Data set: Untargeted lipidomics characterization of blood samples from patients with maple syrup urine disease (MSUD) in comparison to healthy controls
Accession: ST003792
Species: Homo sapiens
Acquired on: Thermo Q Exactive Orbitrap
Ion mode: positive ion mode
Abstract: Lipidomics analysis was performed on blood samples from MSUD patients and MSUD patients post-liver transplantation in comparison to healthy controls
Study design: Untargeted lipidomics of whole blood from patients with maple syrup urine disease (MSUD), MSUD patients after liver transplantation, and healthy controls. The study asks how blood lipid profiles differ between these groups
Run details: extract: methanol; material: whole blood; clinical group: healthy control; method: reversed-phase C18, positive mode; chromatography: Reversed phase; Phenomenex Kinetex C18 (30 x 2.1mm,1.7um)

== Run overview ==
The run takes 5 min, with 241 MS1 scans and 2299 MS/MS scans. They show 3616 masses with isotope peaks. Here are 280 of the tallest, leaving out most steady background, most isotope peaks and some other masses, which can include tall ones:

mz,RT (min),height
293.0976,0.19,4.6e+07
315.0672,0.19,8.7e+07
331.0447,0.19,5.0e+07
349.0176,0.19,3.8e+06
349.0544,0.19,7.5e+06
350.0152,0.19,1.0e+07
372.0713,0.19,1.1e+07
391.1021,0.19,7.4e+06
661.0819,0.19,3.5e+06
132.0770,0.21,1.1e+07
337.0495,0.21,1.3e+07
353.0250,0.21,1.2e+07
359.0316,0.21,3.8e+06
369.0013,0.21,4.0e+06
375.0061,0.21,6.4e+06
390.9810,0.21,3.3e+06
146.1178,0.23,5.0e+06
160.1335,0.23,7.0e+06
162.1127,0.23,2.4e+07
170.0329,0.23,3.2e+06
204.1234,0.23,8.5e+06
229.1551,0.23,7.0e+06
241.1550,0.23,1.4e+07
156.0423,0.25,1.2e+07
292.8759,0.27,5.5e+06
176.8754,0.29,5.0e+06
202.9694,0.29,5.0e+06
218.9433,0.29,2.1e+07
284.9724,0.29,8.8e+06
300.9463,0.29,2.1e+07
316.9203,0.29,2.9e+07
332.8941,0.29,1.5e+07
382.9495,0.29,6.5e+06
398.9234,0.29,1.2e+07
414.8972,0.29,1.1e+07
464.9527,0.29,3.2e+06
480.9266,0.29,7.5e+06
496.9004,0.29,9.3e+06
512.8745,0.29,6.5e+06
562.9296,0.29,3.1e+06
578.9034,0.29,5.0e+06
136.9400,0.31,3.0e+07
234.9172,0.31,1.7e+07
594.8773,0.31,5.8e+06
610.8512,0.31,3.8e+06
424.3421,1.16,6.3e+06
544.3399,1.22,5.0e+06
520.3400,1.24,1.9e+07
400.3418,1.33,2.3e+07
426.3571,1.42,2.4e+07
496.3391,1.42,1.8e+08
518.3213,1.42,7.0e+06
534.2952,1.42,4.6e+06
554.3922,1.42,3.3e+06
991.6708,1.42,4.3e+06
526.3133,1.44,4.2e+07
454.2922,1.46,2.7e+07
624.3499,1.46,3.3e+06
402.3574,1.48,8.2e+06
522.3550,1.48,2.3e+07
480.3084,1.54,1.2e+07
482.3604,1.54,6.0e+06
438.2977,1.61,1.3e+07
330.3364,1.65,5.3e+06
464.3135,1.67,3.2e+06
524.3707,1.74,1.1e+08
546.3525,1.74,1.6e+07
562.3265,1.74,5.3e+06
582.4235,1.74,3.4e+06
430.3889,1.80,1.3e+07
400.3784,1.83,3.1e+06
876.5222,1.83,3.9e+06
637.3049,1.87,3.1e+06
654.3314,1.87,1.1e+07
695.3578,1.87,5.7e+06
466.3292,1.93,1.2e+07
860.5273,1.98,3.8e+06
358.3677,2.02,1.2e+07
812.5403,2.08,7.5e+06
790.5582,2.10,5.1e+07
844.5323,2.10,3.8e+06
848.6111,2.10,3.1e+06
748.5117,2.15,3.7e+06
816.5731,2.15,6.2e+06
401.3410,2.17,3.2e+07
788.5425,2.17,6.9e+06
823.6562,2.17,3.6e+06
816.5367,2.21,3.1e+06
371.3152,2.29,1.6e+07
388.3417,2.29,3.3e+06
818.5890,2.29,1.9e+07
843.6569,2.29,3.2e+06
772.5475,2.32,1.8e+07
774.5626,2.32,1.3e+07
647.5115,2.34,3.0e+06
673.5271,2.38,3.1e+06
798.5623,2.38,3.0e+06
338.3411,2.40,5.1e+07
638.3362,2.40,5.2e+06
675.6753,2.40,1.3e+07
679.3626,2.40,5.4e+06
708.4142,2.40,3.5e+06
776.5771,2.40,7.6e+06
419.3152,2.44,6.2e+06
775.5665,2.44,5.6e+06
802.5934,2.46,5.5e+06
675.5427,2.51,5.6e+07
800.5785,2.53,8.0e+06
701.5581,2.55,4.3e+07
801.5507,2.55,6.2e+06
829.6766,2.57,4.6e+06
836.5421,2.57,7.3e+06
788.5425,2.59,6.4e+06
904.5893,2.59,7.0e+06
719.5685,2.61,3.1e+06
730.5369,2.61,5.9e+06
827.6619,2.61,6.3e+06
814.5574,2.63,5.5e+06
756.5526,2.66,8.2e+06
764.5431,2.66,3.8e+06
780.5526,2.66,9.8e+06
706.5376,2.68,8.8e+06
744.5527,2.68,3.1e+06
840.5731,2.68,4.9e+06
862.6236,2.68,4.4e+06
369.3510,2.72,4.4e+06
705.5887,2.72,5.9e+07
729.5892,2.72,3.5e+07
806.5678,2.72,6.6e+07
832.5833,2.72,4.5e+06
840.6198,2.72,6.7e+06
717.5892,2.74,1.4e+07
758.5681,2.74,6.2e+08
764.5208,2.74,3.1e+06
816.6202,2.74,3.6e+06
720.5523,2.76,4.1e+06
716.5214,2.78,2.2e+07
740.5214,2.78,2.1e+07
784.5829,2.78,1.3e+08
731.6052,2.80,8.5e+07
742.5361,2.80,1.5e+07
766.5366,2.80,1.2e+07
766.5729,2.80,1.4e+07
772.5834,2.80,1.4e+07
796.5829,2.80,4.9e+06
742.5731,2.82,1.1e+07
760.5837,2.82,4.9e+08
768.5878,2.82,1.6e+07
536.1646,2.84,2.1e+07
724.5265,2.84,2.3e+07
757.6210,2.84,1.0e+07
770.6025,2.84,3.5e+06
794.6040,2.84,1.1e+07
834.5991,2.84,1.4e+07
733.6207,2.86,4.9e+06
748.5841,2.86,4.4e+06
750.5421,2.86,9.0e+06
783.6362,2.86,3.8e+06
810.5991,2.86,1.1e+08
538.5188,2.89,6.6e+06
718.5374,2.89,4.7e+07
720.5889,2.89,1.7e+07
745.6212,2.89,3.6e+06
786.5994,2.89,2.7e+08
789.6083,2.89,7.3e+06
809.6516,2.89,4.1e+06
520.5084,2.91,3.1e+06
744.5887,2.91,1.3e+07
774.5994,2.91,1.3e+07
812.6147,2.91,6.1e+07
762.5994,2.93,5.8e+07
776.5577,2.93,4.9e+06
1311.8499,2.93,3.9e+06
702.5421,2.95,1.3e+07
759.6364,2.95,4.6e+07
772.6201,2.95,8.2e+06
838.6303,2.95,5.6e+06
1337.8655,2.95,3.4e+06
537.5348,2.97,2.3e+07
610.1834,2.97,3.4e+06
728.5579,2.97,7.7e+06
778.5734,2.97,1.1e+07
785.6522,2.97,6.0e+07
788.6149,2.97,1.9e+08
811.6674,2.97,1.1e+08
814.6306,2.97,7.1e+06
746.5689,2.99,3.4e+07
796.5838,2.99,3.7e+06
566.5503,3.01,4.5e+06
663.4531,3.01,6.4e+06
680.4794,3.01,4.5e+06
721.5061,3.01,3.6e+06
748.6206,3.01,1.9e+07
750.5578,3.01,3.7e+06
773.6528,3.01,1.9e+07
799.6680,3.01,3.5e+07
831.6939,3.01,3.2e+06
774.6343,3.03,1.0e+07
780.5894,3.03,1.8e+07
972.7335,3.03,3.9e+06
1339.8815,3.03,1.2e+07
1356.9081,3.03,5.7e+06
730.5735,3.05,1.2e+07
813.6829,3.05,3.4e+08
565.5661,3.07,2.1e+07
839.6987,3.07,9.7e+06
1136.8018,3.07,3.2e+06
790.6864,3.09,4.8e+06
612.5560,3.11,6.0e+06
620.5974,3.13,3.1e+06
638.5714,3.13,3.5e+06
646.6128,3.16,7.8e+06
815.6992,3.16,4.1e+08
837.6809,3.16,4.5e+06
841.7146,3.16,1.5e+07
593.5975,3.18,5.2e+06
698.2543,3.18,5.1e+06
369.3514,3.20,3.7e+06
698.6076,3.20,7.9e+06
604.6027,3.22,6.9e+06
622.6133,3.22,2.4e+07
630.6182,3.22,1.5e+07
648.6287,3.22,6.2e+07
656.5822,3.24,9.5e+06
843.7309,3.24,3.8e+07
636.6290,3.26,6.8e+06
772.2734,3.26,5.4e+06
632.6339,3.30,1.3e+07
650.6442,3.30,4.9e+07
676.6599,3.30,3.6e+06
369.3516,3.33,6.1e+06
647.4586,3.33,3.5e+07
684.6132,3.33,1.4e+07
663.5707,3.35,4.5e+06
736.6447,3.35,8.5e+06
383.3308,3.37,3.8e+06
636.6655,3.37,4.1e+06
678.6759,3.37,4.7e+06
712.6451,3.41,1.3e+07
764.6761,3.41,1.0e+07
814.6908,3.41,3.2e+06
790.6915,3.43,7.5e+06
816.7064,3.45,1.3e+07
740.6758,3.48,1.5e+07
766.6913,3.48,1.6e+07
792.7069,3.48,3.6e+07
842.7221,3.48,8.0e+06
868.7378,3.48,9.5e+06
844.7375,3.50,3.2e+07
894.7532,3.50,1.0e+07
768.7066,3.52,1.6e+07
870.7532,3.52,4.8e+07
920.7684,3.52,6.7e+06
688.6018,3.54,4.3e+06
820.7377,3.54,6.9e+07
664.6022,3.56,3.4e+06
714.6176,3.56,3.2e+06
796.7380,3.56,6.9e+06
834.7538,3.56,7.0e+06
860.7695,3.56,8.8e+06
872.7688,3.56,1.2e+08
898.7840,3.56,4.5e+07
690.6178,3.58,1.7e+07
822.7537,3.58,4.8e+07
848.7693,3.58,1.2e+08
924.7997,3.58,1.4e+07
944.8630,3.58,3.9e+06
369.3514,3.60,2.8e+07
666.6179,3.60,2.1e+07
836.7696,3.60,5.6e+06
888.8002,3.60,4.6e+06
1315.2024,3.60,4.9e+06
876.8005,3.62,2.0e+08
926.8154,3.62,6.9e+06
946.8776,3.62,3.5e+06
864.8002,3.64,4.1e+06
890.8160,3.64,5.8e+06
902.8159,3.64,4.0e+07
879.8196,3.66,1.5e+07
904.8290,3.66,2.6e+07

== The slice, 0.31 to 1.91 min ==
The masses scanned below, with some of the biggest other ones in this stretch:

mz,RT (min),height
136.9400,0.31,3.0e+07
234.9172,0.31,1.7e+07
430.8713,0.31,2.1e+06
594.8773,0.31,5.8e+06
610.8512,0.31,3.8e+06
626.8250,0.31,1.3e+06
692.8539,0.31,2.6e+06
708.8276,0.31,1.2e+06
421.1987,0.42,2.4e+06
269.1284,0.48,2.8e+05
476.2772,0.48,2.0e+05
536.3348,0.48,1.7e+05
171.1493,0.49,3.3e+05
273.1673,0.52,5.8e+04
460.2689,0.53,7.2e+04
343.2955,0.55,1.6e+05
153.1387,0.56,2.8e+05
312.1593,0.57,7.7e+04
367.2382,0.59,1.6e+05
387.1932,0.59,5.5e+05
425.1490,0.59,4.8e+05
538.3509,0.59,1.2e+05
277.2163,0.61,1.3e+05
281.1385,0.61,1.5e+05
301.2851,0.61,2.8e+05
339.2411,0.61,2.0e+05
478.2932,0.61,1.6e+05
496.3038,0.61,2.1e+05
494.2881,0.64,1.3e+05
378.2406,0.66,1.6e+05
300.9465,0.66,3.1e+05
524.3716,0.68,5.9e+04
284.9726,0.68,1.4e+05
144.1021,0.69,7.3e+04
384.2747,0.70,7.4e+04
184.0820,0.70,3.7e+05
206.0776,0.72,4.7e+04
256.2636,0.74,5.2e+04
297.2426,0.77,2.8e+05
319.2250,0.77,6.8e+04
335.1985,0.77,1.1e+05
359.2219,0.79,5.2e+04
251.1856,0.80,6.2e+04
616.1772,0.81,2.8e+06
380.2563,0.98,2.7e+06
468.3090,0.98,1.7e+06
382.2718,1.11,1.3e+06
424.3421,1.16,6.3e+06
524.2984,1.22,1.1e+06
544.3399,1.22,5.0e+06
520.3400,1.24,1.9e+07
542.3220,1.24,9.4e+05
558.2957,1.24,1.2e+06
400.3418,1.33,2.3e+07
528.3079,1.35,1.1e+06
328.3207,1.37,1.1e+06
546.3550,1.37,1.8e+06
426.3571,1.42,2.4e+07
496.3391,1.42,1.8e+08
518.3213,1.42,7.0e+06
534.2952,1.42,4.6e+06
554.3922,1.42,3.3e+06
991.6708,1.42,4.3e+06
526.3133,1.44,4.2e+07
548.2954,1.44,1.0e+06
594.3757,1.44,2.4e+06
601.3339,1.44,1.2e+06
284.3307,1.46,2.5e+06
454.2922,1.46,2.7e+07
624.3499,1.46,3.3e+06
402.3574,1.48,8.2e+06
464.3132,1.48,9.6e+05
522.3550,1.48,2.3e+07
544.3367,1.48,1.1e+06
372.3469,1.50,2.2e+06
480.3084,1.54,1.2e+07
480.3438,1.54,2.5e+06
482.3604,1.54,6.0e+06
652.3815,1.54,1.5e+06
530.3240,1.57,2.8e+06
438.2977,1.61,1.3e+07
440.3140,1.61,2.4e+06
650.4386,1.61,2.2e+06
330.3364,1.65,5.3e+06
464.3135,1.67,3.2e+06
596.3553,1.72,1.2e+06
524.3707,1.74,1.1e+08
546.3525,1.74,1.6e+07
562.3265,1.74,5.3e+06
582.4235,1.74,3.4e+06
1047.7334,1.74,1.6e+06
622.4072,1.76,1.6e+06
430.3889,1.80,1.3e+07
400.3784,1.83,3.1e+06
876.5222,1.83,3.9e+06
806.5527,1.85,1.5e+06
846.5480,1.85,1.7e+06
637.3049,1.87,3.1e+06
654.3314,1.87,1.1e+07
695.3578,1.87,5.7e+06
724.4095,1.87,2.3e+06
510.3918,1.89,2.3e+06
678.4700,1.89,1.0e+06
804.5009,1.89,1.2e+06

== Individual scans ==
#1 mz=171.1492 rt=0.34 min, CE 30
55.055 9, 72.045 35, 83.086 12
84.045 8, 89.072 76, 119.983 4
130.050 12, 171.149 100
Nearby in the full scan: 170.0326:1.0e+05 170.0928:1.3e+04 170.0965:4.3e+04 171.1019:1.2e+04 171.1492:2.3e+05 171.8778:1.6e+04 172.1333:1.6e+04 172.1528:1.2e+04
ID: [M+H]+ of C9H18N2O; a weak lead is 3-Cyclohexyl-1,1-dimethylurea, CN(C)C(=O)NC1CCCCC1 or something close to it. Estimated probability 0.57.
Chance of each structure for C9H18N2O [M+H]+:
  44% 3-Cyclohexyl-1,1-dimethylurea, CN(C)C(=O)NC1CCCCC1
  56% none of these
Annotated peaks:
  55.055 C4H7+
  72.045 C3H6NO+
  83.086 C6H11+
  84.045 C4H6NO+
  89.072 C3H9N2O+
  171.149 precursor

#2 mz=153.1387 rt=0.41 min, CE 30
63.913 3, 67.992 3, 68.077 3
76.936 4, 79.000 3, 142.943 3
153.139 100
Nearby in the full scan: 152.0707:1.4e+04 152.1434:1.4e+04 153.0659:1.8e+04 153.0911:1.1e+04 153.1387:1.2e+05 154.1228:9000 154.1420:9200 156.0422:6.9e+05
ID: Ion formula C9H17N2+; adduct and structure open. This scan alone may not settle the call.

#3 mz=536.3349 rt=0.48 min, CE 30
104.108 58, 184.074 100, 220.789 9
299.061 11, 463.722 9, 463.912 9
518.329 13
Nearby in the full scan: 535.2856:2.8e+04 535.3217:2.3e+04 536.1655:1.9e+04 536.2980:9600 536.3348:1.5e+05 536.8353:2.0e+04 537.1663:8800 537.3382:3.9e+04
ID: A weak lead: LPC 18:2;O, C26H50NO8P, [M+H]+. Estimated probability 0.92.
Annotated peaks:
  104.108 C5H14NO+
  184.074 C5H15NO4P+
  518.329 C26H49NO7P+

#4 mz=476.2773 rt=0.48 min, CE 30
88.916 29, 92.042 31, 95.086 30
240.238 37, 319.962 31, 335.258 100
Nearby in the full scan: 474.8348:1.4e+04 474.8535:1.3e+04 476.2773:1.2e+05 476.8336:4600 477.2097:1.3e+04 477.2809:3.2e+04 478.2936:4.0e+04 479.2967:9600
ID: Level 3: LPE 18:3 | C23H42NO7P | [M+H]+.
Annotated peaks:
  95.086 C7H11+

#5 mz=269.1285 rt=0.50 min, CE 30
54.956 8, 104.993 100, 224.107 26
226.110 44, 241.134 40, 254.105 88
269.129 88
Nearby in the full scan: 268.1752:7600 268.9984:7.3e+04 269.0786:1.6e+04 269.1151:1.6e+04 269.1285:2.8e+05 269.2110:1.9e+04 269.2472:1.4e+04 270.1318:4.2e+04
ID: Ion formula probably C16H17N2O2+.

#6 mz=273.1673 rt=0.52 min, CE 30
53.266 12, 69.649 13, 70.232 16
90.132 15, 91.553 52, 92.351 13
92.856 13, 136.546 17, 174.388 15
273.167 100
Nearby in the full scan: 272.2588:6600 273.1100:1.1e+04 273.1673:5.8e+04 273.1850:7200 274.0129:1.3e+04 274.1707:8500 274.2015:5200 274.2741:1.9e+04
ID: Ion formula C12H26NaO5+; adduct and structure open. This ion alone may not settle the call. Some main peaks are unassigned, so the spectrum may be mixed.

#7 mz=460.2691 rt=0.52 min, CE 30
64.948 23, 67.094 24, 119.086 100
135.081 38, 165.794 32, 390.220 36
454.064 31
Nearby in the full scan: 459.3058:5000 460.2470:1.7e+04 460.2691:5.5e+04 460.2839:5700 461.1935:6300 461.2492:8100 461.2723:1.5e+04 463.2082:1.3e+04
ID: Ion formula probably C26H38NO6+. This scan alone may not settle the call. Estimated probability 0.77.
Annotated peaks:
  119.086 C9H11+
  135.081 C9H11O+
  390.220 C26H30O3+•

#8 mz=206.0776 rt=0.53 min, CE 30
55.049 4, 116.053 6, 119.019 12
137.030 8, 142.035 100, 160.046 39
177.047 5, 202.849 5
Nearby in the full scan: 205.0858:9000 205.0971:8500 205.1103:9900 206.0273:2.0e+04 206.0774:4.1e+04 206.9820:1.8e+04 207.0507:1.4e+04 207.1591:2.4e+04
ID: Probably not a sample metabolite as such: magnesium adduct ion, MgC8H12N3O2+. Estimated probability 0.63.

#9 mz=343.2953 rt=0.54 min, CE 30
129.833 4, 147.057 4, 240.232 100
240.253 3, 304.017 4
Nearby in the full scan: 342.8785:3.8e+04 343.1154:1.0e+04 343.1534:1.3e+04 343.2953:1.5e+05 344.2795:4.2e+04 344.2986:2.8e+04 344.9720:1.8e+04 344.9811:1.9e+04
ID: Ion formula C19H39N2O3+; adduct and structure open. Estimated probability 1.00.
Annotated peaks:
  240.232 C15H30NO+

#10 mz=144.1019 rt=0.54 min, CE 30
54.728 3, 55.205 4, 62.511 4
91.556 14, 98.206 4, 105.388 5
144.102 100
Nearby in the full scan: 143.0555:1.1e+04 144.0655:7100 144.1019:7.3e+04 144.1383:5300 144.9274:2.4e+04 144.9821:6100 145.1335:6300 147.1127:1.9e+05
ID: Ion formula C7H14NO2+; adduct and structure open. This scan alone may not settle the call.

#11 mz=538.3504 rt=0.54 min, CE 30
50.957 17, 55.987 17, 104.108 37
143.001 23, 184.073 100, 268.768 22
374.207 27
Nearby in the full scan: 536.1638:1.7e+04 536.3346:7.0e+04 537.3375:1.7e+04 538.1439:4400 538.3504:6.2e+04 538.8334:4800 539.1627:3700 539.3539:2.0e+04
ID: A weak lead: LPC 18:1;O, C26H52NO8P, [M+H]+. Estimated probability 0.51.
Annotated peaks:
  104.108 C5H14NO+
  184.073 C5H15NO4P+

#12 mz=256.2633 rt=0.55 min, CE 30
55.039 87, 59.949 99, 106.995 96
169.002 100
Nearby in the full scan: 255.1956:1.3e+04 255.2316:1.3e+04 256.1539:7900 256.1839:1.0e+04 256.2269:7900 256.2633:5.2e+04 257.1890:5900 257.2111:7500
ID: Ion formula probably C16H34NO+. Some main peaks are unassigned, so the spectrum may be mixed.

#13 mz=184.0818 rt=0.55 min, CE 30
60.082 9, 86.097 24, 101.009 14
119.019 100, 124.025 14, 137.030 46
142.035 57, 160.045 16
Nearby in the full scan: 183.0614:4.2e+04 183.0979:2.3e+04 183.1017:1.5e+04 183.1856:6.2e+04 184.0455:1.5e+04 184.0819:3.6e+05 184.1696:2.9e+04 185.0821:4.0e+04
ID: Probably not a sample metabolite as such: magnesium adduct ion, MgC7H14NO3+. Estimated probability 0.67.

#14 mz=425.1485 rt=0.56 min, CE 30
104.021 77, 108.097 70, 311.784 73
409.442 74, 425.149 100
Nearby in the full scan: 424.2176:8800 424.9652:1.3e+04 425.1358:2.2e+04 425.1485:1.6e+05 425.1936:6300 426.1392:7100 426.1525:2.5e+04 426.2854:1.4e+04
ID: Ion formula probably C21H26KN2O5+. This ion alone may not settle the call. Some main peaks are unassigned, so the spectrum may be mixed.

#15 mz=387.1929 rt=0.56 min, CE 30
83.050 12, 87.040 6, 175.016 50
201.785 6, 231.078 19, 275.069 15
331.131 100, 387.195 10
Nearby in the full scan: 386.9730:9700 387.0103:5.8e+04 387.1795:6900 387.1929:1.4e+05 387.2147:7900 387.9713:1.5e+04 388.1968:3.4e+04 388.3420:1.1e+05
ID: Ion formula probably C21H27N2O5+. Estimated probability 0.75.
Annotated peaks:
  83.050 C5H7O+
  231.078 C12H11N2O3+
  275.069 C13H11N2O5+
  331.131 C17H19N2O5+
  387.195 precursor

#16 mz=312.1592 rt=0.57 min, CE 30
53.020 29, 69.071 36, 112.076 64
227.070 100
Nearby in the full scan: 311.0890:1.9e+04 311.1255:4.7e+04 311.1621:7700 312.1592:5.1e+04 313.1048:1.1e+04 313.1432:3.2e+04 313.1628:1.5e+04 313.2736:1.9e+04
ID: Ion formula C19H22NO3+; adduct and structure open.

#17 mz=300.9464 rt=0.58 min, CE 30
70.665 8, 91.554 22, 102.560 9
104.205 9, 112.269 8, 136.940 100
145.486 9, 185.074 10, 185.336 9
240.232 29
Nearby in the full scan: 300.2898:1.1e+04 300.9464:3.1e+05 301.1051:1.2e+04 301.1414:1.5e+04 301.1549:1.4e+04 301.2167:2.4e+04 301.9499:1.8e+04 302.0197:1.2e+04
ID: Probably not a sample metabolite as such: salt cluster ion, C6H9O6Na2K2+. This scan alone may not settle the call. Estimated probability 0.95.

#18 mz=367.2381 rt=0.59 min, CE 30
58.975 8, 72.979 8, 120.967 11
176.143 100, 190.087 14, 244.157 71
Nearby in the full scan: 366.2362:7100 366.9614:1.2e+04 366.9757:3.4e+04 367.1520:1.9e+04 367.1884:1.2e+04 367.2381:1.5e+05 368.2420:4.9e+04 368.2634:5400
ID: Ion formula probably C23H31N2O2+. This scan alone may not settle the call. Estimated probability 0.86.
Annotated peaks:
  176.143 C12H18N+
  190.087 C11H12NO2+
  244.157 C15H20N2O+•

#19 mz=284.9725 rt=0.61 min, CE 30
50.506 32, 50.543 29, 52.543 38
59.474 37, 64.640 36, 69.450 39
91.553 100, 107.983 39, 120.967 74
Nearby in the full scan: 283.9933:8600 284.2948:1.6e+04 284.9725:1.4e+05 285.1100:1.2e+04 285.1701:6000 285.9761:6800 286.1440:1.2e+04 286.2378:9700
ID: Reads as inorganic or metal-containing ion. This scan alone may not settle the call. Estimated probability 0.78.

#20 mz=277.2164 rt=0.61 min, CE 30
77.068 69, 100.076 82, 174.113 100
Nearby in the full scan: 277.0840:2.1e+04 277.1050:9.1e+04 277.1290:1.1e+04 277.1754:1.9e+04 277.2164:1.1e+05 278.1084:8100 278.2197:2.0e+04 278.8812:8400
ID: Ion formula probably C18H29O2+. This scan alone may not settle the call. Some main peaks are unassigned, so the spectrum may be mixed. The spectrum may be mixed.

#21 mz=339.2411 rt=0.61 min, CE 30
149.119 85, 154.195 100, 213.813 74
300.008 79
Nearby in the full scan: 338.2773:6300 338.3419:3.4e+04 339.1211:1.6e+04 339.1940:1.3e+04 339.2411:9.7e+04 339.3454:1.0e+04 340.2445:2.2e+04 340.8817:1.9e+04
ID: Ion formula probably C17H36KN2O2+. This ion alone may not settle the call. Some main peaks are unassigned, so the spectrum may be mixed.

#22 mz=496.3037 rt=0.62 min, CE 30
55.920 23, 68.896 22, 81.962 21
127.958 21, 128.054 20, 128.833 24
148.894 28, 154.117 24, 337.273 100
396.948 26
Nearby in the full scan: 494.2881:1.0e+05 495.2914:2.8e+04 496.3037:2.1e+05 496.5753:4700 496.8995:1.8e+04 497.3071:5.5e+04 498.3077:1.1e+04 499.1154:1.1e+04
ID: Ion formula probably C23H47NO8P+. This ion alone may not settle the call. Some main peaks are unassigned, so the spectrum may be mixed.

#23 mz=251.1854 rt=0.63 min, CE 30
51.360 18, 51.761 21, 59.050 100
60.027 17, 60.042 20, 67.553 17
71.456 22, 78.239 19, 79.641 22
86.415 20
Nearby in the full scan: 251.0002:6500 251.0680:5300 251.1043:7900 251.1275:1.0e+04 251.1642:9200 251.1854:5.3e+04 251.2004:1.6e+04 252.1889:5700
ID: Ion formula probably C12H27O5+. This scan alone may not settle the call. Some main peaks are unassigned, so the spectrum may be mixed. The spectrum may be mixed.

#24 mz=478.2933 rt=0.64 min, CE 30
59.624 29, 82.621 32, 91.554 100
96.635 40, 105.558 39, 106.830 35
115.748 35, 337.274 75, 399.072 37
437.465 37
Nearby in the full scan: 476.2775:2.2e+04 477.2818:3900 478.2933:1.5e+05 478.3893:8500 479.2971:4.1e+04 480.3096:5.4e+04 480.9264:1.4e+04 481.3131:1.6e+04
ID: Ion formula probably C23H45NO7P+. Some main peaks are unassigned, so the spectrum may be mixed.

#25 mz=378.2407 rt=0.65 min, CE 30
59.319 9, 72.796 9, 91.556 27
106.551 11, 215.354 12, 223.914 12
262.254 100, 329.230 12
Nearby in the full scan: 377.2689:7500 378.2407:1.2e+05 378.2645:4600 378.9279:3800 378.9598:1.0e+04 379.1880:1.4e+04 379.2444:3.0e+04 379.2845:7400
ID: Ion formula C18H37NO5P+; adduct and structure open. This scan alone may not settle the call. Some main peaks are unassigned, so the spectrum may be mixed.

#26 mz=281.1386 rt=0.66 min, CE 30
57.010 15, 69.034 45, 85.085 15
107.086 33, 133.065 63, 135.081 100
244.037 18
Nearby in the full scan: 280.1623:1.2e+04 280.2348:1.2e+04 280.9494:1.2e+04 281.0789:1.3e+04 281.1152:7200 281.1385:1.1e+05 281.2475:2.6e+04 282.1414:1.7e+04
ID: Ion formula C15H21O5+; adduct and structure open. Estimated probability 0.99.
Chance of each structure for C15H20O5 [M+H]+:
  13% C=C(C)C(=O)OC1CC2CC(CC3CCC(=O)O3)C1O2
  6% C=C(C)C(=O)OC1C2CCC(C3COC(=O)C32)C1OC
  4% C=C(C)C(=O)OC1C2CCC(C1OC)C1C(=O)OCC21
  77% none of these
Annotated peaks:
  69.034 C4H5O+
  107.086 C8H11+
  133.065 C9H9O+
  135.081 C9H11O+

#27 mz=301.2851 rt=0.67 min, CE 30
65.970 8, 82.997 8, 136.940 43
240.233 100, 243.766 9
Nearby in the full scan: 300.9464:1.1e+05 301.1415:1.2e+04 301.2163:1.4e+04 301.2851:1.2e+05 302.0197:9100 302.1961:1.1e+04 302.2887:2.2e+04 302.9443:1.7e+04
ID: C17H37N2O2+; most likely C17H36N2O2 as [M+H]+. No structure assigned. Estimated probability 0.81. The spectrum may be mixed.
Chance of each structure:
  47% lauramidopropyl dimethylamine oxide, CCCCCCCCCCCC(=O)NCCC[N+](C)(C)[O-] as [M+H]+
  3% 3-(dodecanoylamino)propyl-hydroxy-dimethylazanium, CCCCCCCCCCCC(=O)NCCC[N+](C)(C)O as [M]+
  50% none of these
Annotated peaks:
  240.233 C15H30NO+

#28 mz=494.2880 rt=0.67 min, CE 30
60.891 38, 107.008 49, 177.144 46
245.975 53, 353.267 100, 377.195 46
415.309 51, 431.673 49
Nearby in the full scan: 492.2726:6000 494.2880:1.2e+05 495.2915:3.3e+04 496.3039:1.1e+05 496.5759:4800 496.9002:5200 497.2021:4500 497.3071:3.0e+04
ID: Ion formula probably C23H45NO8P+. This scan alone may not settle the call. Some main peaks are unassigned, so the spectrum may be mixed.

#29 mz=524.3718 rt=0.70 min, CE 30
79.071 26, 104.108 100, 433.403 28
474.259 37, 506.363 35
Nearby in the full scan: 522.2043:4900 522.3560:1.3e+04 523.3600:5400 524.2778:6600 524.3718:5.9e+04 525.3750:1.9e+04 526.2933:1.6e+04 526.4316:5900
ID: Ion formula C26H55NO7P+; adduct and structure open. Estimated probability 0.93.
Annotated peaks:
  104.108 C5H14NO+
  506.363 C26H53NO6P+

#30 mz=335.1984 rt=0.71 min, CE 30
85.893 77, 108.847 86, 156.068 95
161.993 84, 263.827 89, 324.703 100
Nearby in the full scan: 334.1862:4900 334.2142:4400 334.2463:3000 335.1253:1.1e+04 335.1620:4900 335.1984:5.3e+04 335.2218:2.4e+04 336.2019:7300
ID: Ion formula probably C18H32KO3+. This ion alone may not settle the call. Some main peaks are unassigned, so the spectrum may be mixed.

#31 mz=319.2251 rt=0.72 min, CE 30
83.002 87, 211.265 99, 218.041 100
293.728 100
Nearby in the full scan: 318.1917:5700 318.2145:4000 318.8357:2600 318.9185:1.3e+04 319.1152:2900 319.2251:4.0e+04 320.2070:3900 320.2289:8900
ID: Elutes with scan 30, and together they fit one molecule, C18H32O3, as [M+K]+ there and [M+Na]+ here. So this ion is probably C18H32NaO3+.

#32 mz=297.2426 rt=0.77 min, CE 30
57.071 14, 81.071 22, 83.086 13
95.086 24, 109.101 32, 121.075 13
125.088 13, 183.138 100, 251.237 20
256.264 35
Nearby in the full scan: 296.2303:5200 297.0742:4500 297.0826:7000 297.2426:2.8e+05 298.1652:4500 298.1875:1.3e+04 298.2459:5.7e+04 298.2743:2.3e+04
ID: Appears at about the same time as scan 30, and together they fit one molecule, C18H32O3, as [M+K]+ there and [M+H]+ here. That would make the ion C18H33O3+.
Annotated peaks:
  57.071 C4H9+
  81.071 C6H9+
  83.086 C6H11+
  95.086 C7H11+
  109.101 C8H13+
  183.138 C11H19O2+
  251.237 C17H31O+

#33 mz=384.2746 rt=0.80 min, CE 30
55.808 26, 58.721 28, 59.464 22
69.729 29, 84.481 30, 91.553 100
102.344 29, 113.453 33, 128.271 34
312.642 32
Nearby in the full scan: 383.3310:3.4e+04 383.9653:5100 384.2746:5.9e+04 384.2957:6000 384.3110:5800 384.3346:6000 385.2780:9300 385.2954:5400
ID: Ion formula probably C21H38NO5+. This scan alone may not settle the call. Some main peaks are unassigned, so the spectrum may be mixed.

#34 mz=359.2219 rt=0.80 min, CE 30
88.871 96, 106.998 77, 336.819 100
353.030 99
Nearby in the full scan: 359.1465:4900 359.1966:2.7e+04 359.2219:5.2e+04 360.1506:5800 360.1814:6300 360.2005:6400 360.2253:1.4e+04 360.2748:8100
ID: Ion formula C22H31O4+; adduct and structure open. This scan alone may not settle the call. Some main peaks are unassigned, so the spectrum may be mixed.

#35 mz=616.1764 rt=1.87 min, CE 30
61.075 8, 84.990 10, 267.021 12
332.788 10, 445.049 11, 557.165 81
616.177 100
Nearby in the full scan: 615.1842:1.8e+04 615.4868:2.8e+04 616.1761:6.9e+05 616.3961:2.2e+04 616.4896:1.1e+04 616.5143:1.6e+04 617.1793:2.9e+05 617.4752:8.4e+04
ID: Ranked ion formulas (unconfirmed): C24H36NNaO14P+, score 0.09. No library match.

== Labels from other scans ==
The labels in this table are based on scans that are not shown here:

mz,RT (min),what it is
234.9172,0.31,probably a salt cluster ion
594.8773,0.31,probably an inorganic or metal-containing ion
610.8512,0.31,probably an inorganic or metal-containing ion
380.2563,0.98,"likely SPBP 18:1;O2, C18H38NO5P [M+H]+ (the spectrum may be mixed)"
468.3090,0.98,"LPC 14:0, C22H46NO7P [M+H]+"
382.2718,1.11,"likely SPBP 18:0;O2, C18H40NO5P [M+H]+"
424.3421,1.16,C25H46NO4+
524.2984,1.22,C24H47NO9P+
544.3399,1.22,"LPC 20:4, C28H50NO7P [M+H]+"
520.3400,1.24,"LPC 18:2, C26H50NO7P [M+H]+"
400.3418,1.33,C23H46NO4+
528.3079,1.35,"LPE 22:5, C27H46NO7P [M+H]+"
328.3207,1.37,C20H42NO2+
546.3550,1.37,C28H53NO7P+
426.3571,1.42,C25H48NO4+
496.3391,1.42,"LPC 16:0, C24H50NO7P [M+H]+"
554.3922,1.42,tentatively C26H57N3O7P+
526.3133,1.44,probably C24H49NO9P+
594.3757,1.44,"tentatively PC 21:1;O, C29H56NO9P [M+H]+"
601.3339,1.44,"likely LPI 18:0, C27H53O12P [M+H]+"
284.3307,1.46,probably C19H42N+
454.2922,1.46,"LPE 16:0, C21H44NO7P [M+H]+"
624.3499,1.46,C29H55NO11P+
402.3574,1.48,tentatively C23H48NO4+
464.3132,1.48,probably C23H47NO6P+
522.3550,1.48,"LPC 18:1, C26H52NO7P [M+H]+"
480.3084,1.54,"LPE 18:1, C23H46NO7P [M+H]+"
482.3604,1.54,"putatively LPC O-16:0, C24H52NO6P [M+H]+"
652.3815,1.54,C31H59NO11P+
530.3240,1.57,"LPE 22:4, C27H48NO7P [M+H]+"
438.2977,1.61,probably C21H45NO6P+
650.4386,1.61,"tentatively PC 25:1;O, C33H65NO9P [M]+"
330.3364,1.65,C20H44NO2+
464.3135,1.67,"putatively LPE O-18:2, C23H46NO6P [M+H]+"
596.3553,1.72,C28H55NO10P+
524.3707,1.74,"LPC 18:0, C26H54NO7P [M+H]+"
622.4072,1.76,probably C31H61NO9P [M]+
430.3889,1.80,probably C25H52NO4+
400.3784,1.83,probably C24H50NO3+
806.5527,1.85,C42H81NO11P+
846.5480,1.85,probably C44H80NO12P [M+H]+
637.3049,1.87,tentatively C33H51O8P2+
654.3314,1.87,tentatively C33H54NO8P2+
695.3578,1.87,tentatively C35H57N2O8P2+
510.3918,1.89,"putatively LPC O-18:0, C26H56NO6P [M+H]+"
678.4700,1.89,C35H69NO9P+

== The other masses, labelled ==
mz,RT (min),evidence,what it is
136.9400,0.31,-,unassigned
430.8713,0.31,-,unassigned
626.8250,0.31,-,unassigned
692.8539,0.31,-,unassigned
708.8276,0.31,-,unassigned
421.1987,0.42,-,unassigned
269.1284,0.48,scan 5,tentatively C16H17N2O2+
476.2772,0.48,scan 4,"LPE 18:3, C23H42NO7P [M+H]+"
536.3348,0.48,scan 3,"tentatively LPC 18:2;O, C26H50NO8P [M+H]+"
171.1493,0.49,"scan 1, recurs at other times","tentatively 3-Cyclohexyl-1,1-dimethylurea or an isomer, C9H18N2O [M+H]+ (perhaps background, or a peak's tail)"
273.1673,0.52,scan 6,probably C12H26NaO5+ (the spectrum may be mixed)
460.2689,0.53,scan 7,tentatively C26H38NO6+
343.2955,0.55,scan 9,C19H39N2O3+
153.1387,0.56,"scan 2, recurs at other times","probably C9H17N2+ (perhaps background, or a peak's tail)"
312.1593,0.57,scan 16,probably C19H22NO3+
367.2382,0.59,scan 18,tentatively C23H31N2O2+
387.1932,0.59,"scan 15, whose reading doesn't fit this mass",unassigned
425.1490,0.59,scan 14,tentatively C21H26KN2O5+ (the spectrum may be mixed)
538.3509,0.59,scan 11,"tentatively LPC 18:1;O, C26H52NO8P [M+H]+"
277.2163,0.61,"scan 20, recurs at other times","tentatively C18H29O2+ (the spectrum may be mixed) (perhaps background, or a peak's tail)"
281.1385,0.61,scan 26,C15H21O5+
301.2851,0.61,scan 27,probably C17H36N2O2 [M+H]+ (the spectrum may be mixed)
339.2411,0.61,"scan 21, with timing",probably [M+K]+ of the molecule that gives 301.2851 (C17H36N2O2)
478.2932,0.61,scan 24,tentatively C23H45NO7P+ (the spectrum may be mixed)
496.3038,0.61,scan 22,tentatively C23H47NO8P+ (the spectrum may be mixed)
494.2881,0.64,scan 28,tentatively C23H45NO8P+ (the spectrum may be mixed)
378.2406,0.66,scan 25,probably C18H37NO5P+ (the spectrum may be mixed)
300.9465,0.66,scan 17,probably a salt cluster ion
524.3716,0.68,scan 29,C26H55NO7P+
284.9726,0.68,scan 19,probably an inorganic or metal-containing ion
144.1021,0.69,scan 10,probably C7H14NO2+
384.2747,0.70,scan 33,tentatively C21H38NO5+ (the spectrum may be mixed)
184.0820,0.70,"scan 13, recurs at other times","probably a magnesium adduct ion (perhaps background, or a peak's tail)"
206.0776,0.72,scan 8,probably a magnesium adduct ion
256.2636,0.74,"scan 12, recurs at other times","tentatively C16H34NO+ (the spectrum may be mixed) (perhaps background, or a peak's tail)"
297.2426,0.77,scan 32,"C18H33O3+, which with 319.2250 and 335.1985 fits [M+H]+ of C18H32O3"
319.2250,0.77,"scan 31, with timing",probably [M+Na]+ of the molecule that gives 297.2426 (C18H32O3)
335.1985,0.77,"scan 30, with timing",probably [M+K]+ of the molecule that gives 297.2426 (C18H32O3)
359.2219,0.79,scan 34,probably C22H31O4+ (the spectrum may be mixed)
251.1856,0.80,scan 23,tentatively C12H27O5+ (the spectrum may be mixed)
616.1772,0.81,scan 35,unassigned
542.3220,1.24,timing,probably [M+Na]+ of the molecule that gives 520.3400 (LPC 18:2)
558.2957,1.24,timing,probably [M+K]+ of the molecule that gives 520.3400 (LPC 18:2)
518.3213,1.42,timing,probably [M+Na]+ of the molecule that gives 496.3391 (LPC 16:0)
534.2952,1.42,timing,probably [M+K]+ of the molecule that gives 496.3391 (LPC 16:0)
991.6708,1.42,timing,probably [2M+H]+ of the molecule that gives 496.3391 (LPC 16:0)
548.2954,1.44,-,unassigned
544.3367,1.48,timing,probably [M+Na]+ of the molecule that gives 522.3550 (LPC 18:1)
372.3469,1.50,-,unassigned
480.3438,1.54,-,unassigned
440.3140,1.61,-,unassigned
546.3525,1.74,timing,probably [M+Na]+ of the molecule that gives 524.3707 (LPC 18:0)
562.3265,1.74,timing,probably [M+K]+ of the molecule that gives 524.3707 (LPC 18:0)
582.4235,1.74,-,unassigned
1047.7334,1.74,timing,probably [2M+H]+ of the molecule that gives 524.3707 (LPC 18:0)
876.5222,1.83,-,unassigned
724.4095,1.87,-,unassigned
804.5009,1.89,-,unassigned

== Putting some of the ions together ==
- At 0.61 min, 2 masses probably come from one molecule, C17H36N2O2: 301.2851 [M+H]+ and 339.2411 [M+K]+.
- At 0.77 min, 3 masses probably come from one molecule, C18H32O3: 297.2426 [M+H]+, 319.2250 [M+Na]+ and 335.1985 [M+K]+.
- At 1.24 min, 3 masses probably come from one molecule, LPC 18:2 (C26H50NO7P): 520.3400 [M+H]+, 542.3220 [M+Na]+ and 558.2957 [M+K]+.
- At 1.42 min, 4 masses probably come from one molecule, LPC 16:0 (C24H50NO7P): 496.3391 [M+H]+, 518.3213 [M+Na]+, 534.2952 [M+K]+ and 991.6708 [2M+H]+.
- At 1.48 min, 2 masses probably come from one molecule, LPC 18:1 (C26H52NO7P): 522.3550 [M+H]+ and 544.3367 [M+Na]+.
- At 1.74 min, 4 masses probably come from one molecule, LPC 18:0 (C26H54NO7P): 524.3707 [M+H]+, 546.3525 [M+Na]+, 562.3265 [M+K]+ and 1047.7334 [2M+H]+.